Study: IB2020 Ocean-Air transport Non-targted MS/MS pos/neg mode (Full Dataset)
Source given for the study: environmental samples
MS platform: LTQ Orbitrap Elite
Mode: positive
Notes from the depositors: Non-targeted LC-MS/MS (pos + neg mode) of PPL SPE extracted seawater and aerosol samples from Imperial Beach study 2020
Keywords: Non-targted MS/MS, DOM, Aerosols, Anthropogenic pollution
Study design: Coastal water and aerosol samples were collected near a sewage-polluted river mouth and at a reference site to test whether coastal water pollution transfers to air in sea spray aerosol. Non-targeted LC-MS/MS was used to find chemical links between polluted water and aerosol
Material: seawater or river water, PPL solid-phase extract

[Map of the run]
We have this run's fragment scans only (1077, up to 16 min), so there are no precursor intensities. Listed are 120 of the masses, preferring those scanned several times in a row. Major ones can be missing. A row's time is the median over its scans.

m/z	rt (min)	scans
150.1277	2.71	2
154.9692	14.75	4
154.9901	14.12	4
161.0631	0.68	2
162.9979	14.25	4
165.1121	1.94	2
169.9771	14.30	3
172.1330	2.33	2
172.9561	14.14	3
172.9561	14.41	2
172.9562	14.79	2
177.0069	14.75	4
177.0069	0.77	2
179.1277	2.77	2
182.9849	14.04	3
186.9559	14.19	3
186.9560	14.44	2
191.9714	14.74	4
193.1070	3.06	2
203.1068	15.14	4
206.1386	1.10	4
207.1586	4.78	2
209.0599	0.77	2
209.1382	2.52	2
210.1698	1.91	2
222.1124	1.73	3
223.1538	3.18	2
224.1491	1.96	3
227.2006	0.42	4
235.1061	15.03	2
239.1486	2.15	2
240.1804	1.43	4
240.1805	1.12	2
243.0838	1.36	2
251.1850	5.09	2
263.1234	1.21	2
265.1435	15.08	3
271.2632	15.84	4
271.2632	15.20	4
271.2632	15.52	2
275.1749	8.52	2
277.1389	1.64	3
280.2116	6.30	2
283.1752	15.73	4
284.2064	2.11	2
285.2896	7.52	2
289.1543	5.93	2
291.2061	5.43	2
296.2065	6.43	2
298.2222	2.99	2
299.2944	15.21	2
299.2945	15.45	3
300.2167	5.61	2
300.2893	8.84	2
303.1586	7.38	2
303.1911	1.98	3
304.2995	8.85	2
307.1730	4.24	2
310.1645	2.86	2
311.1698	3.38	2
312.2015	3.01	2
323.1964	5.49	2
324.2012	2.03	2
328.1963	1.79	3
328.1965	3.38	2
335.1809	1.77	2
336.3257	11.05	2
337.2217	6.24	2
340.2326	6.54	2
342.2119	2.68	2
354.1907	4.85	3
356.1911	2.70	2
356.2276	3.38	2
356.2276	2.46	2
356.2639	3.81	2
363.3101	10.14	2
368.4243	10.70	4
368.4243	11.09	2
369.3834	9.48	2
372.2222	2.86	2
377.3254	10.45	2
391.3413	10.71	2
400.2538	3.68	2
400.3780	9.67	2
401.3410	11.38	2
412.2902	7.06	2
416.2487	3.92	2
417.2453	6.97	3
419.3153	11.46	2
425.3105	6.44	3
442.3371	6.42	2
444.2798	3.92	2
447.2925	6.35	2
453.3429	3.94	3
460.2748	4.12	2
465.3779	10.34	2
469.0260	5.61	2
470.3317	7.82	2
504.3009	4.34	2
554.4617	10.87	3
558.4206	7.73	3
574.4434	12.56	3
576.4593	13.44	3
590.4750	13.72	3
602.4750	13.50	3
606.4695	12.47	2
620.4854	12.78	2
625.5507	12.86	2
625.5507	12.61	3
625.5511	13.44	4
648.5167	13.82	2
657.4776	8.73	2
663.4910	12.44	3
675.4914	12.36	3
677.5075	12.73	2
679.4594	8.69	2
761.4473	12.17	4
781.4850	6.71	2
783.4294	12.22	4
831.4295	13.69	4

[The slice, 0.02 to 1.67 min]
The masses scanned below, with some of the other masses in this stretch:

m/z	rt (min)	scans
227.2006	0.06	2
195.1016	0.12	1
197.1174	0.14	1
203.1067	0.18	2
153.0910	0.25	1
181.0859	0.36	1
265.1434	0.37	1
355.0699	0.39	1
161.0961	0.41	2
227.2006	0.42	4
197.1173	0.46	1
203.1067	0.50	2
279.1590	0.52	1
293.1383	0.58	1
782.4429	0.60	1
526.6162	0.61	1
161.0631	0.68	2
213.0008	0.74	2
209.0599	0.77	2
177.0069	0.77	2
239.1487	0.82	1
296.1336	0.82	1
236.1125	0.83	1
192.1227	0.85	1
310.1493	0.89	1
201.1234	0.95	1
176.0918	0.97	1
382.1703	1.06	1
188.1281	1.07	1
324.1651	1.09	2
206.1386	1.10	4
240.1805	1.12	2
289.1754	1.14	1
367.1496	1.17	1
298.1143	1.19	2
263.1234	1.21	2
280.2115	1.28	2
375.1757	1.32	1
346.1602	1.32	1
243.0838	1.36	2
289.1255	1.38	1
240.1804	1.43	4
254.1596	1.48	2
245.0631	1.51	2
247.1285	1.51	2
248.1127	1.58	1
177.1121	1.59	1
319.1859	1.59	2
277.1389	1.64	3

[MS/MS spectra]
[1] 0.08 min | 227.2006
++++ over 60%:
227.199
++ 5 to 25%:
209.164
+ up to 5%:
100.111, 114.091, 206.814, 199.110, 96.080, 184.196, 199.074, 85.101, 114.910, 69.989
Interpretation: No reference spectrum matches. Formula: undetermined. By mass alone: 85.101 C6H13+.

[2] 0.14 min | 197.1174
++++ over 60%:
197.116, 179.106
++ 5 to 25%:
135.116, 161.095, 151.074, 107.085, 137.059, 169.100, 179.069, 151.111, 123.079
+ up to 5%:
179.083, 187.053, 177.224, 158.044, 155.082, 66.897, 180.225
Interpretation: [M+H]+ of C11H16O3; probably Loliolide, CC1(C)CC(O)CC2(C)OC(=O)C=C12 or a near isomer. Estimated probability 0.79.
Possible structures for C11H16O3 [M+H]+ (probability): Loliolide, CC1(C)CC(O)CC2(C)OC(=O)C=C12 (0.44) | other (0.56)
Assigned peaks: m/z 107.085 C8H11+ (C3H6O3 lost) | m/z 123.079 C8H11O+ (C3H6O2 lost) | m/z 135.116 C10H15+ (CH2O3 lost) | m/z 137.059 C8H9O2+ (C3H8O lost) | m/z 151.074 C9H11O2+ (C2H6O lost) | m/z 151.111 C10H15O+ (CH2O2 lost) | m/z 161.095 C11H13O+ (2 H2O lost) | m/z 179.106 C11H15O2+ (H2O lost) | m/z 197.116 C11H17O3+ precursor

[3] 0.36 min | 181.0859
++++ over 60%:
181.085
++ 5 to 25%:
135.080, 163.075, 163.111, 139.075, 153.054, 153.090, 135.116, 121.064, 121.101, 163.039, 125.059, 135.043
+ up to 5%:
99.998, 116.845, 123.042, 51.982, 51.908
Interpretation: Ion C10H13O3+, likely [M+H]+ of C10H12O3; structure open. Estimated probability 0.77.
Possible structures for C10H12O3 [M+H]+ (probability): Anisyl acetate, COc1ccc(COC(C)=O)cc1 (0.22) | COc1ccc(CCC(=O)O)cc1 (0.03) | other (0.75)
Assigned peaks: m/z 121.064 C8H9O+ (C2H4O2 lost) | m/z 125.059 C7H9O2+ (C3H4O lost) | m/z 135.043 C8H7O2+ (C2H6O lost) | m/z 135.080 C9H11O+ (CH2O2 lost) | m/z 139.075 C8H11O2+ (C2H2O lost) | m/z 153.054 C8H9O3+ (C2H4 lost) | m/z 153.090 C9H13O2+ (CO lost) | m/z 163.075 C10H11O2+ (H2O lost) | m/z 181.085 C10H13O3+ precursor

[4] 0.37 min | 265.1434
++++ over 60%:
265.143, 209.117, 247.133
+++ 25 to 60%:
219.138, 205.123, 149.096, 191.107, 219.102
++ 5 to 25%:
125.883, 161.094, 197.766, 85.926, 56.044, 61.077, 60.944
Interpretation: Ion C15H21O4+, likely [M+H]+ of C15H20O4; structure open.

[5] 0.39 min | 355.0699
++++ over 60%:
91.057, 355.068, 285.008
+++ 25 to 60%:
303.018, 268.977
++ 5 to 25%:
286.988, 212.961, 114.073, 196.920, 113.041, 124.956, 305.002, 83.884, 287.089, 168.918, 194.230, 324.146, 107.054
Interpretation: Likely siloxane background ion. This scan alone may not settle the call. Estimated probability 0.93.

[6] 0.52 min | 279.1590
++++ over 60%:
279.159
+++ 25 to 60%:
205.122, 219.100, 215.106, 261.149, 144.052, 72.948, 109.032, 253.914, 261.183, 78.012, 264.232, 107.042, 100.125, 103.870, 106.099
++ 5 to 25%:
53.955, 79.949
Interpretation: Tentative composition C16H23O4+.

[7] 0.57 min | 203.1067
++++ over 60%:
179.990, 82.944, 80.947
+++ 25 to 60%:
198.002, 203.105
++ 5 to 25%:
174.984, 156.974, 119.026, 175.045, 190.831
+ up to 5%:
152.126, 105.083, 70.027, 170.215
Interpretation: Composition C13H15O2+; not identified further. This scan alone may not settle the call. Much of the strong signal is not assigned to this ion.

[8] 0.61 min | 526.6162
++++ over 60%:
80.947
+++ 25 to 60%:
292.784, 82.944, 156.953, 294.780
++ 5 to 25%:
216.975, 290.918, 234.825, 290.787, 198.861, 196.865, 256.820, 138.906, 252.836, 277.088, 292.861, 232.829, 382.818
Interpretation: Likely inorganic or metal-containing ion. Estimated probability 0.80.

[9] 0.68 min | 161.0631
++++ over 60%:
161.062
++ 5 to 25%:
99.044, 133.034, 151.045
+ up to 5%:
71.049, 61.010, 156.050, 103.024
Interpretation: Tentative composition C7H13O2S+. This scan alone may not settle the call. Estimated probability 0.83.
Possible structures for C7H13O2S [M]+ (probability): [(E)-4-methoxy-4-oxobut-2-enyl]-dimethylsulfanium, COC(=O)C=CC[S+](C)C (0.07) | C=C(C[S+](C)C)C(=O)OC (in silico) (0.04) | CC(=O)C(=O)CC[S+](C)C (in silico) (0.03) | other (0.86)
Assigned peaks: m/z 61.010 C2H5S+ | m/z 71.049 C4H7O+ (C3H6OS lost) | m/z 99.044 C5H7O2+ (C2H6S lost) | m/z 161.062 C7H13O2S+ precursor

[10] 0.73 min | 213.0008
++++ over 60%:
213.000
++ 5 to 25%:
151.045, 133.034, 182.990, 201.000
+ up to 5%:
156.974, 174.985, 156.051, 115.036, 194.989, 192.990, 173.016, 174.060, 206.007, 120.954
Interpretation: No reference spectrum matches. Formula: undetermined. Precursor loses CH2O to 182.990, HPO3 to 133.034.

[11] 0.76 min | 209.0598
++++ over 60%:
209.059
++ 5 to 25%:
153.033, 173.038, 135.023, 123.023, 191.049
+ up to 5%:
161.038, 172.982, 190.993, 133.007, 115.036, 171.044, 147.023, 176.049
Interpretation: Level 4: C14H9O2+.
Assigned peaks: m/z 171.044 C11H7O2+ (C3H2 lost) | m/z 209.059 C14H9O2+ precursor

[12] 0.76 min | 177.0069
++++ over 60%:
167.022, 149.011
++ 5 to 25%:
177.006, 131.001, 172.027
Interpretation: Likely metal adduct ion. Estimated probability 0.89.

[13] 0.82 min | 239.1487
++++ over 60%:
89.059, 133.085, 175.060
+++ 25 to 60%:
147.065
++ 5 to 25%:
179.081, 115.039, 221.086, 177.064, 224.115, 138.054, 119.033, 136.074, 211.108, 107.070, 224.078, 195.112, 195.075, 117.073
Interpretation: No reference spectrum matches. Formula: undetermined. By mass alone: 138.054 C7H8NO2+, 133.085 C6H13O3+, 107.070 C4H11O3+, 89.059 C4H9O2+.

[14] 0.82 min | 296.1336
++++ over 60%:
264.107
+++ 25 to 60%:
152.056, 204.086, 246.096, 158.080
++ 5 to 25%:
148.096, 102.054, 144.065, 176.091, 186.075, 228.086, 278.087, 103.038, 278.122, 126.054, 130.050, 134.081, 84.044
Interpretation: Ion C11H22NO8+, likely [M+H]+ of C11H21NO8; structure open. Estimated probability 0.78.
Assigned peaks: m/z 84.044 C4H6NO+ | m/z 102.054 C4H8NO2+ | m/z 103.038 C4H7O3+ | m/z 126.054 C6H8NO2+ | m/z 130.050 C5H8NO3+ | m/z 134.081 C5H12NO3+ | m/z 144.065 C6H10NO3+ | m/z 148.096 C6H14NO3+ | m/z 158.080 C7H12NO3+ | m/z 176.091 C7H14NO4+ | m/z 186.075 C8H12NO4+ | m/z 204.086 C8H14NO5+ (C3H8O3 lost) | m/z 228.086 C10H14NO5+ | m/z 246.096 C10H16NO6+ | m/z 264.107 C10H18NO7+ (CH4O lost) | m/z 278.122 C11H20NO7+ (H2O lost)

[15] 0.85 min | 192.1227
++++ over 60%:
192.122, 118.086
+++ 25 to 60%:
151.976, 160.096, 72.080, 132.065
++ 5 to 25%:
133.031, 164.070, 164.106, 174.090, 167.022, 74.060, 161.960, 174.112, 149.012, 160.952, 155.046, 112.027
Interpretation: Ion C8H18NO4+, likely [M+H]+ of C8H17NO4; structure open.

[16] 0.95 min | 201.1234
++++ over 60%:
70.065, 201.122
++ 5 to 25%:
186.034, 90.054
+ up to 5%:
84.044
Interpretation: Composition C9H17N2O3+; not identified further. Estimated probability 0.99.
Assigned peaks: m/z 70.065 C4H8N+ | m/z 90.054 C3H8NO2+ | m/z 201.122 C9H17N2O3+ precursor

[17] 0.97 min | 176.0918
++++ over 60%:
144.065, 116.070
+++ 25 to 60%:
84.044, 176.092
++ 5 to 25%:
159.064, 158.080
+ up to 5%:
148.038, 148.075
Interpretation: Tentatively dimethyl 2-aminopentanedioate, COC(=O)CCC(N)C(=O)OC (C7H13NO4, [M+H]+). Estimated probability 0.69. Likely class: Carboxylic acids and derivatives.
Possible structures for C7H13NO4 [M+H]+ (probability): dimethyl 2-aminopentanedioate, COC(=O)CCC(N)C(=O)OC (0.69) | other (0.31)
Assigned peaks: m/z 84.044 C4H6NO+ (C3H8O3 lost) | m/z 116.070 C5H10NO2+ (C2H4O2 lost) | m/z 144.065 C6H10NO3+ (CH4O lost) | m/z 158.080 C7H12NO3+ (H2O lost) | m/z 159.064 C7H11O4+ (NH3 lost) | m/z 176.092 C7H14NO4+ precursor

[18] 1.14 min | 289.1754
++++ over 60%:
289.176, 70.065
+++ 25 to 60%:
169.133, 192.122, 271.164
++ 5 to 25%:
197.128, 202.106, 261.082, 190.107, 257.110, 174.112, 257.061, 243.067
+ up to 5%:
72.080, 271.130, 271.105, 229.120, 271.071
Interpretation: Ion C13H25N2O5+, likely [M+H]+ of C13H24N2O5; structure open. Estimated probability 0.98.
Possible structures for C13H24N2O5 [M+H]+ (probability): CC(C)C(NC(=O)C1CCCN1)C(=O)OCC(O)CO (in silico) (0.22) | other (0.78)
Assigned peaks: m/z 70.065 C4H8N+ | m/z 72.080 C4H10N+ | m/z 169.133 C9H17N2O+ | m/z 174.112 C8H16NO3+ | m/z 190.107 C8H16NO4+ (C5H9NO lost) | m/z 192.122 C8H18NO4+ (C5H7NO lost) | m/z 197.128 C10H17N2O2+ (C3H8O3 lost) | m/z 202.106 C9H16NO4+ (C4H9NO lost) | m/z 271.164 C13H23N2O4+ (H2O lost) | m/z 289.176 C13H25N2O5+ precursor

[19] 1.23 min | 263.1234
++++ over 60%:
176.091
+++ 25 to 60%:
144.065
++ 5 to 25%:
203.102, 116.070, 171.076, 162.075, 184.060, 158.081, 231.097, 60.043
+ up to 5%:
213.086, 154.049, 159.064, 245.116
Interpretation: Ion C10H19N2O6+, likely [M+H]+ of C10H18N2O6; structure open. Estimated probability 0.99. Likely class: Carboxylic acids and derivatives.
Possible structures for C10H18N2O6 [M+H]+ (probability): COC(=O)CCC(NC(=O)C(N)CO)C(=O)OC (in silico) (0.16) | other (0.84)
Assigned peaks: m/z 60.043 C2H6NO+ | m/z 116.070 C5H10NO2+ | m/z 144.065 C6H10NO3+ | m/z 158.081 C7H12NO3+ | m/z 162.075 C6H12NO4+ | m/z 171.076 C7H11N2O3+ (C3H8O3 lost) | m/z 176.091 C7H14NO4+ (C3H5NO2 lost) | m/z 184.060 C8H10NO4+ | m/z 203.102 C8H15N2O4+ (C2H4O2 lost) | m/z 213.086 C9H13N2O4+ | m/z 231.097 C9H15N2O5+ (CH4O lost)

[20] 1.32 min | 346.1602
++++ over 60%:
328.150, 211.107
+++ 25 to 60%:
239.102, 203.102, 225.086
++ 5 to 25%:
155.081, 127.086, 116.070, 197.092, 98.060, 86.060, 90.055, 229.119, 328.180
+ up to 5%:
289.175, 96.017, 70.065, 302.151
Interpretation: C14H24N3O7+ fits the precursor's mass; [M+H]+ of C14H23N3O7. Structure not assigned.
Assigned peaks: m/z 86.060 C4H8NO+ | m/z 90.055 C3H8NO2+ | m/z 98.060 C5H8NO+ | m/z 116.070 C5H10NO2+ | m/z 127.086 C6H11N2O+ | m/z 155.081 C7H11N2O2+ | m/z 203.102 C8H15N2O4+ | m/z 211.107 C10H15N2O3+ | m/z 225.086 C10H13N2O4+ | m/z 239.102 C11H15N2O4+ | m/z 328.150 C14H22N3O6+ (H2O lost)

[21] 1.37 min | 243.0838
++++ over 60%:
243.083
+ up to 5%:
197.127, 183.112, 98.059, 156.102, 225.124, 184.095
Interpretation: Composition C9H16NaO6+; not identified further. This ion alone may not settle the call.

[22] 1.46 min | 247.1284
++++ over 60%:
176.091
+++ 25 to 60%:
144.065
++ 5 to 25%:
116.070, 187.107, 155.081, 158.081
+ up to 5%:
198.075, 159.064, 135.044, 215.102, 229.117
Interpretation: [M+H]+ of C10H18N2O5; a weak lead is dimethyl (2R)-2-[[(2S)-2-aminopropanoyl]amino]pentanedioate, COC(=O)CCC(NC(=O)C(C)N)C(=O)OC or something close to it. Estimated probability 0.63. Likely class: Carboxylic acids and derivatives.
Assigned peaks: m/z 116.070 C5H10NO2+ | m/z 135.044 C8H7O2+ | m/z 144.065 C6H10NO3+ | m/z 155.081 C7H11N2O2+ (C3H8O3 lost) | m/z 158.081 C7H12NO3+ (C3H7NO2 lost) | m/z 159.064 C7H11O4+ (C3H8N2O lost) | m/z 176.091 C7H14NO4+ (C3H5NO lost) | m/z 187.107 C8H15N2O3+ (C2H4O2 lost) | m/z 198.075 C9H12NO4+ | m/z 215.102 C9H15N2O4+ (CH4O lost)

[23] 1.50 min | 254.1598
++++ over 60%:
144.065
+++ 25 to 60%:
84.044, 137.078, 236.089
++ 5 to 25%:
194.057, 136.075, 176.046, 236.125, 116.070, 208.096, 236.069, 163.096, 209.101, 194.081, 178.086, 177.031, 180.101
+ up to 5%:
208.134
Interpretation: Composition C10H24NO6+; not identified further. This scan alone may not settle the call.

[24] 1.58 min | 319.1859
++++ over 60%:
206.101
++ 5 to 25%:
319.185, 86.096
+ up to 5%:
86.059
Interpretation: Ion C14H27N2O6+, likely [M+H]+ of C14H26N2O6; structure open. Estimated probability 0.99. Likely class: Carboxylic acids and derivatives.
Assigned peaks: m/z 86.096 C5H12N+ | m/z 206.101 C8H16NO5+ | m/z 319.185 C14H27N2O6+ precursor

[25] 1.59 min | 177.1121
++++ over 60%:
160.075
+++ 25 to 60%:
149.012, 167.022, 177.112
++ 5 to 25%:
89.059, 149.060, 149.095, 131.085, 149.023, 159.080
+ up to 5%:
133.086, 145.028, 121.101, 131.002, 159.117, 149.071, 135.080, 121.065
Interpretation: Tentative composition C8H17O4+.

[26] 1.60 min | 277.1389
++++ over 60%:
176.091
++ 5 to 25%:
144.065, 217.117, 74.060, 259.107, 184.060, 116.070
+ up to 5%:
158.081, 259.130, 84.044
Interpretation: Ion C11H21N2O6+, likely [M+H]+ of C11H20N2O6; structure open. Estimated probability 0.99.
Possible structures for C11H20N2O6 [M+H]+ (probability): COC(=O)CCC(NC(=O)C(N)C(C)O)C(=O)OC (in silico) (0.13) | other (0.87)
Assigned peaks: m/z 74.060 C3H8NO+ | m/z 116.070 C5H10NO2+ | m/z 144.065 C6H10NO3+ | m/z 176.091 C7H14NO4+ | m/z 184.060 C8H10NO4+ | m/z 217.117 C9H17N2O4+ (C2H4O2 lost)

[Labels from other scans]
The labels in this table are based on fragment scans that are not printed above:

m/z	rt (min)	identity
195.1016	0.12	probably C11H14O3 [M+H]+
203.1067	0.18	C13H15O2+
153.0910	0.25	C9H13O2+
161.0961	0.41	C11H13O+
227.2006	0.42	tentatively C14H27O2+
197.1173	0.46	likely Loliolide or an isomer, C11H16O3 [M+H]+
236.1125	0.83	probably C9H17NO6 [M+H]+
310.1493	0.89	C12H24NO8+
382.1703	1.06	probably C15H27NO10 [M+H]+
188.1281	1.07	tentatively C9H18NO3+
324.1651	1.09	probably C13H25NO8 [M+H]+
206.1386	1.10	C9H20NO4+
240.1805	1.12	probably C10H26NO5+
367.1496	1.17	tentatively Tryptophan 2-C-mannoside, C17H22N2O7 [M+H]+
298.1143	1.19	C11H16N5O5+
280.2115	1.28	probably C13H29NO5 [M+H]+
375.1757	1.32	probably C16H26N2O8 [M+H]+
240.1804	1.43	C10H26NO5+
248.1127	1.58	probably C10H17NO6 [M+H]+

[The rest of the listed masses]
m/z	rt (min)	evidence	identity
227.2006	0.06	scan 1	no label
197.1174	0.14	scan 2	likely Loliolide or an isomer, C11H16O3 [M+H]+
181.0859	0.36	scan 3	probably C10H12O3 [M+H]+
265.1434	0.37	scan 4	probably C15H20O4 [M+H]+
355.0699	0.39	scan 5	probably a siloxane background ion
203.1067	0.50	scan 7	probably C13H15O2+ (the spectrum may be mixed)
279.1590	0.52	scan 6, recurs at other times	tentatively C16H23O4+ (perhaps background, or a peak's tail)
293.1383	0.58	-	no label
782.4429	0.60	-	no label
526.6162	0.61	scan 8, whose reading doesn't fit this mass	no label
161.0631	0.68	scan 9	tentatively C7H13O2S+
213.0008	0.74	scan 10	no label
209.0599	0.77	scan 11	C14H9O2+
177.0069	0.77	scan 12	probably a metal adduct ion
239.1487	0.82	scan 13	no label
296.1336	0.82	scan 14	probably C11H21NO8 [M+H]+
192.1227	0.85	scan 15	probably C8H17NO4 [M+H]+
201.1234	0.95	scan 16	C9H17N2O3+
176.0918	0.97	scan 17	tentatively dimethyl 2-aminopentanedioate, C7H13NO4 [M+H]+
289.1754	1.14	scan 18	probably C13H24N2O5 [M+H]+
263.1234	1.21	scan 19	probably C10H18N2O6 [M+H]+
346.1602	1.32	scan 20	probably C14H23N3O7 [M+H]+
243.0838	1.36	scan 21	probably C9H16NaO6+
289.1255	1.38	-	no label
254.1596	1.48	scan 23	probably C10H24NO6+
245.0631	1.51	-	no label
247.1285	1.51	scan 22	tentatively dimethyl (2R)-2-[[(2S)-2-aminopropanoyl]amino]pentanedioate or an isomer, C10H18N2O5 [M+H]+
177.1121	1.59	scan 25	tentatively C8H17O4+
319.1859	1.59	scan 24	probably C14H26N2O6 [M+H]+
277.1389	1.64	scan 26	probably C11H20N2O6 [M+H]+